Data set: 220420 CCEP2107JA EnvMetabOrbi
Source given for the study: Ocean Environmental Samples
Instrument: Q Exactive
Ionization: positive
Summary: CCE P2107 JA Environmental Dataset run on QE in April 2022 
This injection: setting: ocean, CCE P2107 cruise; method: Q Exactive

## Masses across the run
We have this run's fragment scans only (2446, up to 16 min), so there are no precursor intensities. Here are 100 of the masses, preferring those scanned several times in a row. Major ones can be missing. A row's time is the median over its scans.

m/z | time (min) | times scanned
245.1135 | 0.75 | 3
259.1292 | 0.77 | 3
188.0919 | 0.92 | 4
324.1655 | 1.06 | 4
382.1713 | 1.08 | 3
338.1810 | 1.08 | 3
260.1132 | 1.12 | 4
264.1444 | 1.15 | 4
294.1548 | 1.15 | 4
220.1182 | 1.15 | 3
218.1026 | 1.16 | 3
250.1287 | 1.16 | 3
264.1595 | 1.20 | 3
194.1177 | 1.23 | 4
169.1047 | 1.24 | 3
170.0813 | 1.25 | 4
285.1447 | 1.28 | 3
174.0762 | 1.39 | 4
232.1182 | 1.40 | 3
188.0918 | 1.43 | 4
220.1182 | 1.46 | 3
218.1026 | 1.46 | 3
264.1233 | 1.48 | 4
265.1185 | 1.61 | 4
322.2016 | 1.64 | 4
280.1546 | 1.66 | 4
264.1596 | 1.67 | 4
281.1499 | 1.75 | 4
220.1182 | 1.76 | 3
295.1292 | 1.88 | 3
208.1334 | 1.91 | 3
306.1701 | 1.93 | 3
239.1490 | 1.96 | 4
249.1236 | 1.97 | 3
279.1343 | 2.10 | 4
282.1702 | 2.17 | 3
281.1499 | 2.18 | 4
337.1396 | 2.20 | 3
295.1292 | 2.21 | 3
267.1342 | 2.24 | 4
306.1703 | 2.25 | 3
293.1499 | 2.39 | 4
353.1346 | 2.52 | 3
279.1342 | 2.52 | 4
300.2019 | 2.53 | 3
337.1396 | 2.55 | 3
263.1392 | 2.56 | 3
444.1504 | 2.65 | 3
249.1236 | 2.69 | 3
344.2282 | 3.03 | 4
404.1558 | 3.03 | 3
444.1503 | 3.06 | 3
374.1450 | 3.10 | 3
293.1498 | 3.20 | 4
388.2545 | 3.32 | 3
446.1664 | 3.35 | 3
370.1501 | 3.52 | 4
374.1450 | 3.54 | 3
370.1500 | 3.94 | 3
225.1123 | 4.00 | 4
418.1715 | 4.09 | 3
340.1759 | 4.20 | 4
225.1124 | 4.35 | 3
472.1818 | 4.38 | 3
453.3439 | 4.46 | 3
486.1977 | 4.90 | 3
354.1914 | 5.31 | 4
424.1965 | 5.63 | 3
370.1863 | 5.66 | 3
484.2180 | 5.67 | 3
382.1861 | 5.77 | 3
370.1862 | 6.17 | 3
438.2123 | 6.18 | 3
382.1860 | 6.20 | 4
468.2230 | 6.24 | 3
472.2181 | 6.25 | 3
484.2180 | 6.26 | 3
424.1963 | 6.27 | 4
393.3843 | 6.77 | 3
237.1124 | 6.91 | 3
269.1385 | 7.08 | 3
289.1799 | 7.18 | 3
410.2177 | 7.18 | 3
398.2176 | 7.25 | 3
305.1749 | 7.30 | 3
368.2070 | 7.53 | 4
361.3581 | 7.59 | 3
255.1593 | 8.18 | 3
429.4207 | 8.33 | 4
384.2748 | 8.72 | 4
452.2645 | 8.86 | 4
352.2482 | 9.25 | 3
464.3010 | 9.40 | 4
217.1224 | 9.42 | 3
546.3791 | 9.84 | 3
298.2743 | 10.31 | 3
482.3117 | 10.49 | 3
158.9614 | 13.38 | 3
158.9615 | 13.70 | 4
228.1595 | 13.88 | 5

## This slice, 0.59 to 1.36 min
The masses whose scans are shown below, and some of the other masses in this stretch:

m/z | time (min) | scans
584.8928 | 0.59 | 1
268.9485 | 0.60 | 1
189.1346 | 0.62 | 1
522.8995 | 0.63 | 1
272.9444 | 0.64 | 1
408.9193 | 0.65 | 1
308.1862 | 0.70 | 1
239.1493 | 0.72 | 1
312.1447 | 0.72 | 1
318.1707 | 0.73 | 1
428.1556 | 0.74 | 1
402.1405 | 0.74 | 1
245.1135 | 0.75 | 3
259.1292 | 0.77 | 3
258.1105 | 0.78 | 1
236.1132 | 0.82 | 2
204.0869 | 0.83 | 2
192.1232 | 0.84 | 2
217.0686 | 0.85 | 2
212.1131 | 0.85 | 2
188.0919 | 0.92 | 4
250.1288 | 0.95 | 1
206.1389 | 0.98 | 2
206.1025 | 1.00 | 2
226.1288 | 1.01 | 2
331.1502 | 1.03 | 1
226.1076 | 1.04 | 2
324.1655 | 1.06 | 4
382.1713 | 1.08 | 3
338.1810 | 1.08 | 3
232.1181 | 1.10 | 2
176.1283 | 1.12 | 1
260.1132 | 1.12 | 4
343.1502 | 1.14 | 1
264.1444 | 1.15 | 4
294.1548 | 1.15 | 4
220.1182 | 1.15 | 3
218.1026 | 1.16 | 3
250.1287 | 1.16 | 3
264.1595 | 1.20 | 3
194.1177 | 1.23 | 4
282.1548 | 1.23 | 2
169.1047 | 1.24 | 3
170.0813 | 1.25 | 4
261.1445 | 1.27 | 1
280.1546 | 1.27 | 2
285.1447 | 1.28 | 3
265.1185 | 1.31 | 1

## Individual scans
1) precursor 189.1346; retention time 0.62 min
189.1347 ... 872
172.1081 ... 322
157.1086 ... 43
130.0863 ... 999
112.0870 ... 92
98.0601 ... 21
Likely formula C7H16N4O2 ([M+H]+, ion C7H17N4O2+). Likely class: Carboxylic acids and derivatives.
Annotated peaks: 112.0870 C5H10N3+ (loss of C2H7NO2); 130.0863 C6H12NO2+ (loss of CH5N3); 157.1086 C6H13N4O+ (loss of CH4O); 172.1081 C7H14N3O2+ (loss of NH3); 189.1347 C7H17N4O2+ (precursor)
Candidates for C7H16N4O2 [M+H]+, with the chance of each: Arginine methyl ester, COC(=O)C(N)CCCN=C(N)N, p=29%; other, p=71%

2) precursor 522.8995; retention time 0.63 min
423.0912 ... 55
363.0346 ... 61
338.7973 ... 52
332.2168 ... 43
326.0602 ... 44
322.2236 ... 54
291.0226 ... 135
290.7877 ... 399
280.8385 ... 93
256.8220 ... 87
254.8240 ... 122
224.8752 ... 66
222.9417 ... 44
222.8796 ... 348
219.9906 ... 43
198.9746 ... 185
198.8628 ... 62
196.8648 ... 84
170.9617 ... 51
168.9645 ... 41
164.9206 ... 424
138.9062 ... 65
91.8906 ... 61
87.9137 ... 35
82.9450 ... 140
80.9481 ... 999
Likely inorganic or metal-containing ion.

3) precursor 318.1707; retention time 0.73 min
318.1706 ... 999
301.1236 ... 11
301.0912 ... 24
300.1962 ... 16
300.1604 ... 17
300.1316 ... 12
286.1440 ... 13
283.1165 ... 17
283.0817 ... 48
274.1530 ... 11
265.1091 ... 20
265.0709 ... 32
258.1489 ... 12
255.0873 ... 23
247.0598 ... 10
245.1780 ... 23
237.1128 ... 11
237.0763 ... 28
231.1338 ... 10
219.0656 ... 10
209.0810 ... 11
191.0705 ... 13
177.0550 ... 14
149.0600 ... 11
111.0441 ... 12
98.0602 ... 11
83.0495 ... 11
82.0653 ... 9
Best ion formula, uncertain: C18H24NO4+. The call may need more than this one scan.
Annotated peaks: 82.0653 C5H8N+; 83.0495 C5H7O+; 98.0602 C5H8NO+; 111.0441 C6H7O2+; 149.0600 C9H9O2+ (loss of C9H15NO2); 177.0550 C10H9O3+ (loss of C8H15NO); 191.0705 C11H11O3+ (loss of C7H13NO); 209.0810 C11H13O4+ (loss of C7H11N); 219.0656 C12H11O4+ (loss of C6H13N); 237.1128 C13H17O4+ (loss of C5H7N); 245.1780 C16H23NO+•; 258.1489 C16H20NO2+ (loss of C2H4O2); 286.1440 C17H20NO3+ (loss of CH4O); 300.1604 C18H22NO3+ (loss of H2O); 318.1706 C18H24NO4+ (precursor)

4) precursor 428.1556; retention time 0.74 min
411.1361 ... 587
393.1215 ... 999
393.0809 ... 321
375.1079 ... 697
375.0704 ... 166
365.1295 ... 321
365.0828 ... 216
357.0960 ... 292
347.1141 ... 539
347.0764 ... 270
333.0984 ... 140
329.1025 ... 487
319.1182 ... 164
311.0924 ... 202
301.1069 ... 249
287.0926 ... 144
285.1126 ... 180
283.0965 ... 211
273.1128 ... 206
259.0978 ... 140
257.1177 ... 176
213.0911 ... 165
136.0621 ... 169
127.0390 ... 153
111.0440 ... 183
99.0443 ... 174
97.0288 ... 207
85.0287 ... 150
Likely formula C19H22O10 ([M+NH4]+, ion C19H26NO10+).
Annotated peaks: 85.0287 C4H5O2+; 97.0288 C5H5O2+; 99.0443 C5H7O2+; 111.0440 C6H7O2+; 127.0390 C6H7O3+; 213.0911 C14H13O2+; 257.1177 C16H17O3+ (loss of C3H9NO7); 273.1128 C16H17O4+ (loss of C3H9NO6); 283.0965 C17H15O4+; 285.1126 C17H17O4+; 287.0926 C16H15O5+; 301.1069 C17H17O5+; 311.0924 C18H15O5+; 319.1182 C17H19O6+ (loss of C2H7NO4); 329.1025 C18H17O6+; 347.0764 C17H15O8+; 375.1079 C19H19O8+ (loss of 2 H2O + NH3)

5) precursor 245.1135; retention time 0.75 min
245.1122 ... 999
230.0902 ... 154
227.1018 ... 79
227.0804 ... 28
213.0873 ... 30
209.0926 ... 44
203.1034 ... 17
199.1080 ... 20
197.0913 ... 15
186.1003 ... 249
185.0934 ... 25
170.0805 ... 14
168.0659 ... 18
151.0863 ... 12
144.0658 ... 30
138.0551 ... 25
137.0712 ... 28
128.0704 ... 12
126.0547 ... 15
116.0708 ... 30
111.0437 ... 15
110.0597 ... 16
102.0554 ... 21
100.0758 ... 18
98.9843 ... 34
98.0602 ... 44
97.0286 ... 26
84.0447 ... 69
[M+H]+ of C10H16N2O5, probably Palythine, COC1=C(NCC(=O)O)CC(O)(CO)CC1=N. Likely class: Carboxylic acids and derivatives.
Annotated peaks: 84.0447 C4H6NO+ (loss of C6H11NO4); 97.0286 C5H5O2+ (loss of C5H12N2O3); 98.0602 C5H8NO+ (loss of C5H9NO4); 100.0758 C5H10NO+ (loss of C5H7NO4); 102.0554 C4H8NO2+ (loss of C6H9NO3); 110.0597 C6H8NO+ (loss of C4H9NO4); 111.0437 C6H7O2+ (loss of C4H10N2O3); 116.0708 C5H10NO2+ (loss of C5H7NO3); 126.0547 C6H8NO2+ (loss of C4H9NO3); 128.0704 C6H10NO2+ (loss of C4H7NO3); 137.0712 C7H9N2O+ (loss of C3H8O4); 138.0551 C7H8NO2+ (loss of C3H9NO3); 144.0658 C6H10NO3+ (loss of C4H7NO2); 151.0863 C8H11N2O+ (loss of C2H6O4); 168.0659 C8H10NO3+ (loss of C2H7NO2); 170.0805 C8H12NO3+ (piece *C1=C(OC)C(=N)CC(O)(CO)C1); 197.0913 C9H13N2O3+ (loss of CH4O2); 199.1080 C9H15N2O3+ (loss of CH2O2); 203.1034 C8H15N2O4+ (loss of C2H2O); 209.0926 C10H13N2O3+ (loss of 2 H2O); 213.0873 C9H13N2O4+ (loss of CH4O); 230.0902 C9H14N2O5+•; 245.1122 C10H17N2O5+ (precursor)
Candidates for C10H16N2O5 [M+H]+, with the chance of each: Palythine, COC1=C(NCC(=O)O)CC(O)(CO)CC1=N, p=72%; other, p=28%

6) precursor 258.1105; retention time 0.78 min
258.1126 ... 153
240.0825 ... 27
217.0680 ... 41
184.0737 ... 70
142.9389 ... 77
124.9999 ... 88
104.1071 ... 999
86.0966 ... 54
The ion is C8H21NO6P+.
Annotated peaks: 86.0966 C5H12N+ (loss of C3H9O6P); 104.1071 C5H14NO+ (loss of C3H7O5P); 124.9999 C2H6O4P+ (loss of C6H15NO2); 184.0737 C5H15NO4P+ (loss of C3H6O2); 258.1126 C8H21NO6P+ (precursor)

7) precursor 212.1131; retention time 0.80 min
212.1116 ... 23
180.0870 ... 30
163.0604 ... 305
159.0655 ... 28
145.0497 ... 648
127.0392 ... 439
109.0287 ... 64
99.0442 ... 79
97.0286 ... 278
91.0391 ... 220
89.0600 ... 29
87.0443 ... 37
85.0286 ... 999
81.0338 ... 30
Tentatively Methyl beta-galactoside, COC1OC(CO)C(O)C(O)C1O or a related isomer (C7H14O6, [M+NH4]+). Likely class: Organooxygen compounds.
Annotated peaks: 85.0286 C4H5O2+; 91.0391 C3H7O3+ (loss of C4H11NO3); 97.0286 C5H5O2+; 99.0442 C5H7O2+; 109.0287 C6H5O2+; 127.0392 C6H7O3+; 145.0497 C6H9O4+; 163.0604 C6H11O5+; 212.1116 C7H18NO6+ (precursor)

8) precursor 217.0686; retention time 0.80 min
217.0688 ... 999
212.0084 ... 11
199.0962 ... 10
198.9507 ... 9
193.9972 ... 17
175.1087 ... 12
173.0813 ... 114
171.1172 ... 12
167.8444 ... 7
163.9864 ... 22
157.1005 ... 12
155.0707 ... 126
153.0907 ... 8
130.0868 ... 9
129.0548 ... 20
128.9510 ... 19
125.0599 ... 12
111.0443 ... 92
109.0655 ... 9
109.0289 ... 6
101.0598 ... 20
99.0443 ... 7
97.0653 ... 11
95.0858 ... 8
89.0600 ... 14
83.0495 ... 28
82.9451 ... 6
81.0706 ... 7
Elutes with scan 7, and together they fit one molecule, C7H14O6, as [M+NH4]+ there and [M+Na]+ here. So this ion is probably C7H14NaO6+.

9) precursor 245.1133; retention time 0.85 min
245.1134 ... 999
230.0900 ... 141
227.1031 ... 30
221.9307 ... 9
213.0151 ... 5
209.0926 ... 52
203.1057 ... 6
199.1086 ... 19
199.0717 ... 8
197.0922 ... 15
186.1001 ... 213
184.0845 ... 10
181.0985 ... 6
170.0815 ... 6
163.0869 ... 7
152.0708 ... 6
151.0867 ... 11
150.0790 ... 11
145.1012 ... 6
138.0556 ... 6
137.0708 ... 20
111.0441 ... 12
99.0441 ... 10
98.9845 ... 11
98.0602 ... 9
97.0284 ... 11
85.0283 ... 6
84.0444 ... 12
[M+H]+ of C10H16N2O5, probably Palythine, COC1=C(NCC(=O)O)CC(O)(CO)CC1=N. Likely class: Carboxylic acids and derivatives.
Annotated peaks: 84.0444 C4H6NO+ (loss of C6H11NO4); 97.0284 C5H5O2+ (loss of C5H12N2O3); 98.0602 C5H8NO+ (loss of C5H9NO4); 99.0441 C5H7O2+ (loss of C5H10N2O3); 111.0441 C6H7O2+ (loss of C4H10N2O3); 137.0708 C7H9N2O+ (loss of C3H8O4); 151.0867 C8H11N2O+ (loss of C2H6O4); 197.0922 C9H13N2O3+ (loss of CH4O2); 199.1086 C9H15N2O3+ (loss of CH2O2); 209.0926 C10H13N2O3+ (loss of 2 H2O); 227.1031 C10H15N2O4+ (loss of H2O); 230.0900 C9H14N2O5+•; 245.1134 C10H17N2O5+ (precursor)
Candidates for C10H16N2O5 [M+H]+, with the chance of each: Palythine, COC1=C(NCC(=O)O)CC(O)(CO)CC1=N, p=78%; other, p=22%

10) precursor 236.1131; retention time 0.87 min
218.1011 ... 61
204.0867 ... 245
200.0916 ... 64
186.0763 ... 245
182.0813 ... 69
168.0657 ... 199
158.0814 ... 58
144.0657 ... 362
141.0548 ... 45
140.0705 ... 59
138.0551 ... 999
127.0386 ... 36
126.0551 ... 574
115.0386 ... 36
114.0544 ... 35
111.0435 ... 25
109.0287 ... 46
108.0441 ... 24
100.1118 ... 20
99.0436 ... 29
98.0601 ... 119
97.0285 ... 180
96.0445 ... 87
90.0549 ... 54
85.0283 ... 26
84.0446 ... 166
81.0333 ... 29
[M+H]+ of C9H17NO6; probably Methyl 2-acetamido-2-deoxy-glucopyranoside, COC1OC(CO)C(O)C(O)C1NC(C)=O or a near isomer.
Annotated peaks: 84.0446 C4H6NO+ (loss of C5H12O5); 90.0549 C3H8NO2+ (loss of C6H10O4); 96.0445 C5H6NO+; 97.0285 C5H5O2+; 98.0601 C5H8NO+ (loss of C4H10O5); 109.0287 C6H5O2+; 126.0551 C6H8NO2+; 138.0551 C7H8NO2+; 140.0705 C7H10NO2+; 141.0548 C7H9O3+; 144.0657 C6H10NO3+ (loss of C3H8O3); 158.0814 C7H12NO3+ (loss of C2H6O3); 168.0657 C8H10NO3+; 182.0813 C9H12NO3+ (loss of 3 H2O); 186.0763 C8H12NO4+; 200.0916 C9H14NO4+ (loss of 2 H2O); 204.0867 C8H14NO5+ (loss of CH4O)

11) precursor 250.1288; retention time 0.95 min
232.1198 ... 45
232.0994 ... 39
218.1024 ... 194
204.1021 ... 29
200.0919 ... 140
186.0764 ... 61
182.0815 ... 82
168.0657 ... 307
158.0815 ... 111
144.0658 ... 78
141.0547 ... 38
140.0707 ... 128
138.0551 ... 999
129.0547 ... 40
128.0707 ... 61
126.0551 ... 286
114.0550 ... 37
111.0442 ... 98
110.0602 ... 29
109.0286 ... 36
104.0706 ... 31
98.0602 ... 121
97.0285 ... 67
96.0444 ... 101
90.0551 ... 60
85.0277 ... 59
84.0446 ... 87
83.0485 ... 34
Tentatively COC1OC(CO)C(OC)C(O)C1NC(C)=O or a related isomer (C10H19NO6, [M+H]+). Likely class: Organooxygen compounds.
Annotated peaks: 84.0446 C4H6NO+ (loss of C6H14O5); 85.0277 C4H5O2+ (loss of C6H15NO4); 90.0551 C3H8NO2+ (loss of C7H12O4); 96.0444 C5H6NO+; 97.0285 C5H5O2+; 98.0602 C5H8NO+ (loss of C5H12O5); 111.0442 C6H7O2+; 126.0551 C6H8NO2+; 128.0707 C6H10NO2+ (loss of C4H10O4); 129.0547 C6H9O3+ (loss of C4H11NO3); 138.0551 C7H8NO2+; 140.0707 C7H10NO2+; 144.0658 C6H10NO3+ (loss of C4H10O3); 158.0815 C7H12NO3+ (loss of C3H8O3); 168.0657 C8H10NO3+; 182.0815 C9H12NO3+; 186.0764 C8H12NO4+; 200.0919 C9H14NO4+; 218.1024 C9H16NO5+ (loss of CH4O)

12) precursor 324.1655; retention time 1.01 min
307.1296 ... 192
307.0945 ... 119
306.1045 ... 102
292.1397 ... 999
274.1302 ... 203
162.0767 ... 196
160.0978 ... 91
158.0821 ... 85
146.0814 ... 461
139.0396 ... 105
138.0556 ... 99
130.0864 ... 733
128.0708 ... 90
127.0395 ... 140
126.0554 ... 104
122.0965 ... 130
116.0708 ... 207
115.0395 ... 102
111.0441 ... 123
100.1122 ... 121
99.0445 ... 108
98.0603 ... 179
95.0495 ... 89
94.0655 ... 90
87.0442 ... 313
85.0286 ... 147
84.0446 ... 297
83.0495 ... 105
Best ion formula, uncertain: C13H26NO8+.
Annotated peaks: 83.0495 C5H7O+; 84.0446 C4H6NO+; 85.0286 C4H5O2+; 87.0442 C4H7O2+; 94.0655 C6H8N+; 95.0495 C6H7O+; 98.0603 C5H8NO+; 99.0445 C5H7O2+; 100.1122 C6H14N+; 111.0441 C6H7O2+; 115.0395 C5H7O3+; 116.0708 C5H10NO2+; 122.0965 C8H12N+; 126.0554 C6H8NO2+; 127.0395 C6H7O3+; 128.0708 C6H10NO2+ (loss of C7H16O6); 130.0864 C6H12NO2+ (loss of C7H14O6); 138.0556 C7H8NO2+; 139.0396 C7H7O3+; 146.0814 C6H12NO3+ (loss of C7H14O5); 158.0821 C7H12NO3+ (loss of C6H14O5); 160.0978 C7H14NO3+ (loss of C6H12O5); 162.0767 C6H12NO4+ (loss of C7H14O4); 292.1397 C12H22NO7+ (loss of CH4O)

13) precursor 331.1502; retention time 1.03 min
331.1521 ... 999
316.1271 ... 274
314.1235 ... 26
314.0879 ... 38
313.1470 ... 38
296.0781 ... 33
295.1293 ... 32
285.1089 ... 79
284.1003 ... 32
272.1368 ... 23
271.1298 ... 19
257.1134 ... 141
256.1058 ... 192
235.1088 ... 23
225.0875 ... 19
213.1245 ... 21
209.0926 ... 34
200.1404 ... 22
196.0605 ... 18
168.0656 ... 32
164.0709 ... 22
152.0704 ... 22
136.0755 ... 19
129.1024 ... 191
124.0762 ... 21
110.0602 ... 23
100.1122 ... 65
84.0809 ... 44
Likely formula C14H22N2O7 ([M+H]+, ion C14H23N2O7+). Likely class: Carboxylic acids and derivatives.
Annotated peaks: 84.0809 C5H10N+; 100.1122 C6H14N+; 110.0602 C6H8NO+; 124.0762 C7H10NO+; 129.1024 C6H13N2O+; 136.0755 C8H10NO+ (loss of C6H13NO6); 152.0704 C8H10NO2+ (loss of C6H13NO5); 164.0709 C9H10NO2+ (loss of C5H13NO5); 168.0656 C8H10NO3+ (loss of C6H13NO4); 196.0605 C9H10NO4+ (loss of C5H13NO3); 209.0926 C10H13N2O3+ (loss of C4H10O4); 213.1245 C10H17N2O3+ (loss of C4H6O4); 225.0875 C10H13N2O4+ (loss of C4H10O3); 235.1088 C12H15N2O3+; 256.1058 C11H16N2O5+•; 257.1134 C11H17N2O5+ (loss of C3H6O2); 271.1298 C12H19N2O5+ (loss of C2H4O2); 284.1003 C12H16N2O6+•; 285.1089 C12H17N2O6+ (loss of C2H6O); 295.1293 C14H19N2O5+ (loss of 2 H2O); 314.1235 C14H20NO7+ (loss of NH3); 316.1271 C13H20N2O7+•; 331.1521 C14H23N2O7+ (precursor)

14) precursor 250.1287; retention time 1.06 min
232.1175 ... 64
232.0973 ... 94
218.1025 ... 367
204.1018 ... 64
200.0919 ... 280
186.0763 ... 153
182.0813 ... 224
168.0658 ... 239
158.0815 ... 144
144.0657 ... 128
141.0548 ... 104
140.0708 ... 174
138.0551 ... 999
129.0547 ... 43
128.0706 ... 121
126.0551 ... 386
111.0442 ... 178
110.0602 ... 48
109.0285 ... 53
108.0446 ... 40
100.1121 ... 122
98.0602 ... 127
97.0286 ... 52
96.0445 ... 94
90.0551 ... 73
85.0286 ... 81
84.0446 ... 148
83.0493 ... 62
Tentatively COC1OC(CO)C(OC)C(O)C1NC(C)=O or a related isomer (C10H19NO6, [M+H]+). Likely class: Organooxygen compounds.
Annotated peaks: 83.0493 C5H7O+ (loss of C5H13NO5); 84.0446 C4H6NO+ (loss of C6H14O5); 85.0286 C4H5O2+ (loss of C6H15NO4); 90.0551 C3H8NO2+ (loss of C7H12O4); 96.0445 C5H6NO+; 97.0286 C5H5O2+; 98.0602 C5H8NO+ (loss of C5H12O5); 100.1121 C6H14N+ (loss of C4H6O6); 108.0446 C6H6NO+; 109.0285 C6H5O2+; 110.0602 C6H8NO+; 111.0442 C6H7O2+; 126.0551 C6H8NO2+; 128.0706 C6H10NO2+ (loss of C4H10O4); 129.0547 C6H9O3+ (loss of C4H11NO3); 138.0551 C7H8NO2+; 140.0708 C7H10NO2+; 141.0548 C7H9O3+; 144.0657 C6H10NO3+ (loss of C4H10O3); 158.0815 C7H12NO3+ (loss of C3H8O3); 168.0658 C8H10NO3+; 182.0813 C9H12NO3+; 186.0763 C8H12NO4+; 200.0919 C9H14NO4+; 218.1025 C9H16NO5+ (loss of CH4O); 232.1175 C10H18NO5+ (loss of H2O)

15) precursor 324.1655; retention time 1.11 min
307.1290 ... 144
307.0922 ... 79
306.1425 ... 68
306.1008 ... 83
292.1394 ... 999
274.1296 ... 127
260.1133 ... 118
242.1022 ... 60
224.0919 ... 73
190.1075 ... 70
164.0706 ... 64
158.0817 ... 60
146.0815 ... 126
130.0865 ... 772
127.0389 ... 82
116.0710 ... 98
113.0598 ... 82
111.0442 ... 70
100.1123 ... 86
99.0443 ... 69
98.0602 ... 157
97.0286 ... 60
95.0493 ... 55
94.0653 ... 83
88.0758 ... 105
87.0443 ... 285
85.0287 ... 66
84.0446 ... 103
Best ion formula, uncertain: C13H26NO8+.
Annotated peaks: 84.0446 C4H6NO+; 85.0287 C4H5O2+; 87.0443 C4H7O2+; 88.0758 C4H10NO+; 94.0653 C6H8N+; 95.0493 C6H7O+; 97.0286 C5H5O2+; 98.0602 C5H8NO+; 99.0443 C5H7O2+; 100.1123 C6H14N+; 111.0442 C6H7O2+; 113.0598 C6H9O2+; 116.0710 C5H10NO2+; 127.0389 C6H7O3+; 130.0865 C6H12NO2+ (loss of C7H14O6); 146.0815 C6H12NO3+ (loss of C7H14O5); 158.0817 C7H12NO3+ (loss of C6H14O5); 164.0706 C9H10NO2+; 190.1075 C8H16NO4+ (loss of C5H10O4); 224.0919 C11H14NO4+; 242.1022 C11H16NO5+; 260.1133 C11H18NO6+; 274.1296 C12H20NO6+; 292.1394 C12H22NO7+ (loss of CH4O)

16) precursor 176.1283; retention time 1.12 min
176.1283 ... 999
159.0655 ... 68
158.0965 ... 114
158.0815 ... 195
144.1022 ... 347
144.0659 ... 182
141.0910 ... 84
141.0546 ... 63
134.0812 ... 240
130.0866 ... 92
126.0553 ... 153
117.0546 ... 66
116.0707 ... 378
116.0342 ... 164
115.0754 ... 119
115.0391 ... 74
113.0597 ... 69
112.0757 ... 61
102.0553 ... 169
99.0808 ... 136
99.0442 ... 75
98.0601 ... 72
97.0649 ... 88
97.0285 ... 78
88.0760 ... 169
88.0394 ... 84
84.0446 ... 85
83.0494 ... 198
Likely formula C8H17NO3 ([M+H]+, ion C8H18NO3+).
Annotated peaks: 83.0494 C5H7O+; 84.0446 C4H6NO+; 88.0394 C3H6NO2+ (loss of C5H12O); 88.0760 C4H10NO+ (loss of C4H8O2); 97.0649 C6H9O+; 98.0601 C5H8NO+; 99.0442 C5H7O2+; 99.0808 C6H11O+ (loss of C2H7NO2); 102.0553 C4H8NO2+ (loss of C4H10O); 112.0757 C6H10NO+; 113.0597 C6H9O2+; 115.0754 C6H11O2+ (loss of C2H7NO); 116.0707 C5H10NO2+ (loss of C3H8O); 117.0546 C5H9O3+ (loss of C3H9N); 130.0866 C6H12NO2+ (loss of C2H6O); 134.0812 C5H12NO3+ (loss of C3H6); 141.0910 C8H13O2+ (loss of H2O + NH3); 144.1022 C7H14NO2+ (loss of CH4O); 176.1283 C8H18NO3+ (precursor)

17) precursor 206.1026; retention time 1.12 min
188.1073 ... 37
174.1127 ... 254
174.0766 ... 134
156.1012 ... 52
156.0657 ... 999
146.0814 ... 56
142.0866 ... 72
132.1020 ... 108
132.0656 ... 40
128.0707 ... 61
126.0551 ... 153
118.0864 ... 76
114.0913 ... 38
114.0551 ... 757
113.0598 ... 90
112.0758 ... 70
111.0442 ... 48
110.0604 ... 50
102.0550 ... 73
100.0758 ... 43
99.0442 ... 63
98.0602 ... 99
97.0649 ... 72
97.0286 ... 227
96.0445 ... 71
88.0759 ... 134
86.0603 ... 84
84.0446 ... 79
Likely formula C8H15NO5 ([M+H]+, ion C8H16NO5+).
Annotated peaks: 84.0446 C4H6NO+ (loss of C4H10O4); 86.0603 C4H8NO+ (loss of C4H8O4); 88.0759 C4H10NO+ (loss of C4H6O4); 96.0445 C5H6NO+; 97.0286 C5H5O2+; 97.0649 C6H9O+ (loss of C2H7NO4); 98.0602 C5H8NO+ (loss of C3H8O4); 99.0442 C5H7O2+ (loss of C3H9NO3); 100.0758 C5H10NO+ (loss of C3H6O4); 102.0550 C4H8NO2+ (loss of C4H8O3); 110.0604 C6H8NO+; 111.0442 C6H7O2+; 112.0758 C6H10NO+ (loss of C2H6O4); 113.0598 C6H9O2+ (loss of C2H7NO3); 114.0551 C5H8NO2+ (loss of C3H8O3); 118.0864 C5H12NO2+ (loss of C3H4O3); 126.0551 C6H8NO2+; 128.0707 C6H10NO2+ (loss of C2H6O3); 132.0656 C5H10NO3+ (loss of C3H6O2); 132.1020 C6H14NO2+ (loss of C2H2O3); 142.0866 C7H12NO2+ (loss of CH2O2 + H2O); 146.0814 C6H12NO3+ (loss of C2H4O2); 156.0657 C7H10NO3+; 174.0766 C7H12NO4+ (loss of CH4O)

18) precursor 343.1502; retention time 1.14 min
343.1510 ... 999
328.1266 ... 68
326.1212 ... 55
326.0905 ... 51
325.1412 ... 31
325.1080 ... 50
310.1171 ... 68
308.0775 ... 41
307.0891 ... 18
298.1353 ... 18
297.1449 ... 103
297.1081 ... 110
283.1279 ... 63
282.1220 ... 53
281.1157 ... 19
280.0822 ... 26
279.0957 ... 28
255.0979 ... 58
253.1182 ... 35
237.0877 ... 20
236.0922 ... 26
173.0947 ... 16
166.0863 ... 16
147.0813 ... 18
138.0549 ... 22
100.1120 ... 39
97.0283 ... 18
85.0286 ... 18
Likely formula C15H22N2O7 ([M+H]+, ion C15H23N2O7+). Likely class: Carboxylic acids and derivatives.
Annotated peaks: 85.0286 C4H5O2+; 97.0283 C5H5O2+; 100.1120 C6H14N+; 138.0549 C7H8NO2+; 147.0813 C10H11O+ (loss of C5H12N2O6); 166.0863 C9H12NO2+ (loss of C6H11NO5); 236.0922 C12H14NO4+ (loss of C3H9NO3); 237.0877 C11H13N2O4+ (loss of C4H10O3); 253.1182 C12H17N2O4+ (loss of C3H6O3); 255.0979 C11H15N2O5+ (loss of C4H8O2); 280.0822 C13H14NO6+; 282.1220 C13H18N2O5+•; 297.1081 C13H17N2O6+ (loss of C2H6O); 297.1449 C14H21N2O5+ (loss of CH2O2); 310.1171 C14H18N2O6+•; 328.1266 C14H20N2O7+•; 343.1510 C15H23N2O7+ (precursor)

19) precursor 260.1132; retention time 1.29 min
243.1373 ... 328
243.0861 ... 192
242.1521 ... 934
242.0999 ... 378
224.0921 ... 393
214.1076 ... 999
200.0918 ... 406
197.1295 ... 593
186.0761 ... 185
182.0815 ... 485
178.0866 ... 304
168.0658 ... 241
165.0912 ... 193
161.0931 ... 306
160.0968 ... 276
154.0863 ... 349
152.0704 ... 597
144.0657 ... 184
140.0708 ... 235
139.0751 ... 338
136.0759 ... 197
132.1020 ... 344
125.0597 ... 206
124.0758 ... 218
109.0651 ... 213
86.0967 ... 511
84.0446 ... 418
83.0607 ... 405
Likely formula C11H17NO6 ([M+H]+, ion C11H18NO6+). Likely class: Carboxylic acids and derivatives.
Annotated peaks: 84.0446 C4H6NO+ (loss of C7H12O5); 86.0967 C5H12N+ (loss of C6H6O6); 109.0651 C7H9O+ (loss of C4H9NO5); 124.0758 C7H10NO+ (loss of C4H8O5); 125.0597 C7H9O2+ (loss of C4H9NO4); 132.1020 C6H14NO2+ (loss of C5H4O4); 136.0759 C8H10NO+ (loss of C3H8O5); 139.0751 C8H11O2+ (loss of C3H7NO4); 140.0708 C7H10NO2+ (loss of C4H8O4); 144.0657 C6H10NO3+ (loss of C5H8O3); 152.0704 C8H10NO2+ (loss of C3H8O4); 154.0863 C8H12NO2+ (loss of C3H6O4); 160.0968 C7H14NO3+ (loss of C4H4O3); 165.0912 C10H13O2+ (loss of CH5NO4); 168.0658 C8H10NO3+ (loss of C3H8O3); 178.0866 C10H12NO2+; 182.0815 C9H12NO3+ (loss of C2H6O3); 186.0761 C8H12NO4+ (loss of C3H6O2); 200.0918 C9H14NO4+ (loss of C2H4O2); 214.1076 C10H16NO4+ (loss of CH2O2); 224.0921 C11H14NO4+ (loss of 2 H2O); 243.0861 C11H15O6+ (loss of NH3)

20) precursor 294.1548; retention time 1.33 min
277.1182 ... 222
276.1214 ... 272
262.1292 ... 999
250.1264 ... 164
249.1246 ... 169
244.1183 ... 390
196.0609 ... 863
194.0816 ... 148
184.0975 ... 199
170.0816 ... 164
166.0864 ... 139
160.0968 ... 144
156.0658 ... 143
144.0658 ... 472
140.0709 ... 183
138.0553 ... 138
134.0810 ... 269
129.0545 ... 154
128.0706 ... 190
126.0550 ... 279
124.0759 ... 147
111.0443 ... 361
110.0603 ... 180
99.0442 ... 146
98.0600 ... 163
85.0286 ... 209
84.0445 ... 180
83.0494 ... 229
Likely formula C12H23NO7 ([M+H]+, ion C12H24NO7+).
Annotated peaks: 83.0494 C5H7O+; 84.0445 C4H6NO+; 85.0286 C4H5O2+; 98.0600 C5H8NO+ (loss of C7H16O6); 99.0442 C5H7O2+ (loss of C7H17NO5); 110.0603 C6H8NO+; 111.0443 C6H7O2+; 124.0759 C7H10NO+; 126.0550 C6H8NO2+; 128.0706 C6H10NO2+ (loss of C6H14O5); 129.0545 C6H9O3+ (loss of C6H15NO4); 134.0810 C5H12NO3+ (loss of C7H12O4); 138.0553 C7H8NO2+; 140.0709 C7H10NO2+; 144.0658 C6H10NO3+ (loss of C6H14O4); 156.0658 C7H10NO3+; 160.0968 C7H14NO3+ (loss of C5H10O4); 166.0864 C9H12NO2+; 184.0975 C9H14NO3+; 194.0816 C10H12NO3+; 196.0609 C9H10NO4+; 244.1183 C11H18NO5+; 262.1292 C11H20NO6+ (loss of CH4O)

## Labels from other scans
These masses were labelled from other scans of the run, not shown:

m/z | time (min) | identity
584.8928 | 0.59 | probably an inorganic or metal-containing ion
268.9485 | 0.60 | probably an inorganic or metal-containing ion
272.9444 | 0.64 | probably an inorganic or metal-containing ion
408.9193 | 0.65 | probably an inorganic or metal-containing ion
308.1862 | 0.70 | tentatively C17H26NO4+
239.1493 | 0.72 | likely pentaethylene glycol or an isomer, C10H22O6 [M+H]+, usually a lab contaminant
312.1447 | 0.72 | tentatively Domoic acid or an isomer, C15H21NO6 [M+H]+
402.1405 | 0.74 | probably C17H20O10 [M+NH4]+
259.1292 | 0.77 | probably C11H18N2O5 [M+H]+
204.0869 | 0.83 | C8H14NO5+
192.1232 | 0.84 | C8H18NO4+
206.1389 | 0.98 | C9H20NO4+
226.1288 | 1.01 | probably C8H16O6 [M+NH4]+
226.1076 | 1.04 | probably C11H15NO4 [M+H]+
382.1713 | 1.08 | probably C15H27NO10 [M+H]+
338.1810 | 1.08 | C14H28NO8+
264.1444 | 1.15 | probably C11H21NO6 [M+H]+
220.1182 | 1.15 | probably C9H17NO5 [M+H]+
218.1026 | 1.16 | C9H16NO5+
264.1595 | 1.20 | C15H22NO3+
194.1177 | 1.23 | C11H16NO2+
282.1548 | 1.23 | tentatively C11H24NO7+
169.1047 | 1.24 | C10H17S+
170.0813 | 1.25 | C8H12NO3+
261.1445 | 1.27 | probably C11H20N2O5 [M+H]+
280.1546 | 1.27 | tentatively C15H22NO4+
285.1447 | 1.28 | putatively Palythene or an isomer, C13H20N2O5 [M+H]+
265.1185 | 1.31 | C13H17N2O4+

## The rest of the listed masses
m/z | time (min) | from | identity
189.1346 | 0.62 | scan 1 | probably C7H16N4O2 [M+H]+
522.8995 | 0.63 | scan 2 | probably an inorganic or metal-containing ion
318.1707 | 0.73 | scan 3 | tentatively C18H24NO4+
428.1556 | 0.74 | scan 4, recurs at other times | probably C19H22O10 [M+NH4]+ (perhaps background, or a peak's tail)
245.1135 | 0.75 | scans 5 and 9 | likely Palythine, C10H16N2O5 [M+H]+
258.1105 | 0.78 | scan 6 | C8H21NO6P+
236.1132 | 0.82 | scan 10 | likely Methyl 2-acetamido-2-deoxy-glucopyranoside or an isomer, C9H17NO6 [M+H]+
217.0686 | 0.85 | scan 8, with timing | probably [M+Na]+ of the molecule that gives 212.1131 (tentatively Methyl beta-galactoside or an isomer)
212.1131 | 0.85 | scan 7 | tentatively Methyl beta-galactoside or an isomer, C7H14O6 [M+NH4]+
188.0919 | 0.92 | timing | probably [M+H-H2O]+ of the molecule that gives 206.1025 (C8H15NO5)
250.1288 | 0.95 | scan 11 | tentatively COC1OC(CO)C(OC)C(O)C1NC(C)=O or an isomer, C10H19NO6 [M+H]+
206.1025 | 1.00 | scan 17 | probably C8H15NO5 [M+H]+
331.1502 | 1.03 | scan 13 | probably C14H22N2O7 [M+H]+
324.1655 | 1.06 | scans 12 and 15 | tentatively C13H26NO8+
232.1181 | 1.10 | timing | probably [M+H-H2O]+ of the molecule that gives 250.1287 (tentatively COC1OC(CO)C(OC)C(O)C1NC(C)=O or an isomer)
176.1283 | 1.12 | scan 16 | probably C8H17NO3 [M+H]+
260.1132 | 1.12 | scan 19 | probably C11H17NO6 [M+H]+
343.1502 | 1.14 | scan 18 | probably C15H22N2O7 [M+H]+
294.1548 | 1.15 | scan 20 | probably C12H23NO7 [M+H]+
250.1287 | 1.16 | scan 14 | tentatively COC1OC(CO)C(OC)C(O)C1NC(C)=O or an isomer, C10H19NO6 [M+H]+

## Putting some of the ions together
- At 0.85 min, 2 masses probably come from one molecule, tentatively Methyl beta-galactoside or an isomer (C7H14O6): 212.1131 [M+NH4]+ and 217.0686 [M+Na]+.
- At 1.00 min, 2 masses probably come from one molecule, C8H15NO5: 206.1025 [M+H]+ and 188.0919 [M+H-H2O]+.
- At 1.16 min, 2 masses probably come from one molecule, tentatively COC1OC(CO)C(OC)C(O)C1NC(C)=O or an isomer (C10H19NO6): 250.1287 [M+H]+ and 232.1181 [M+H-H2O]+.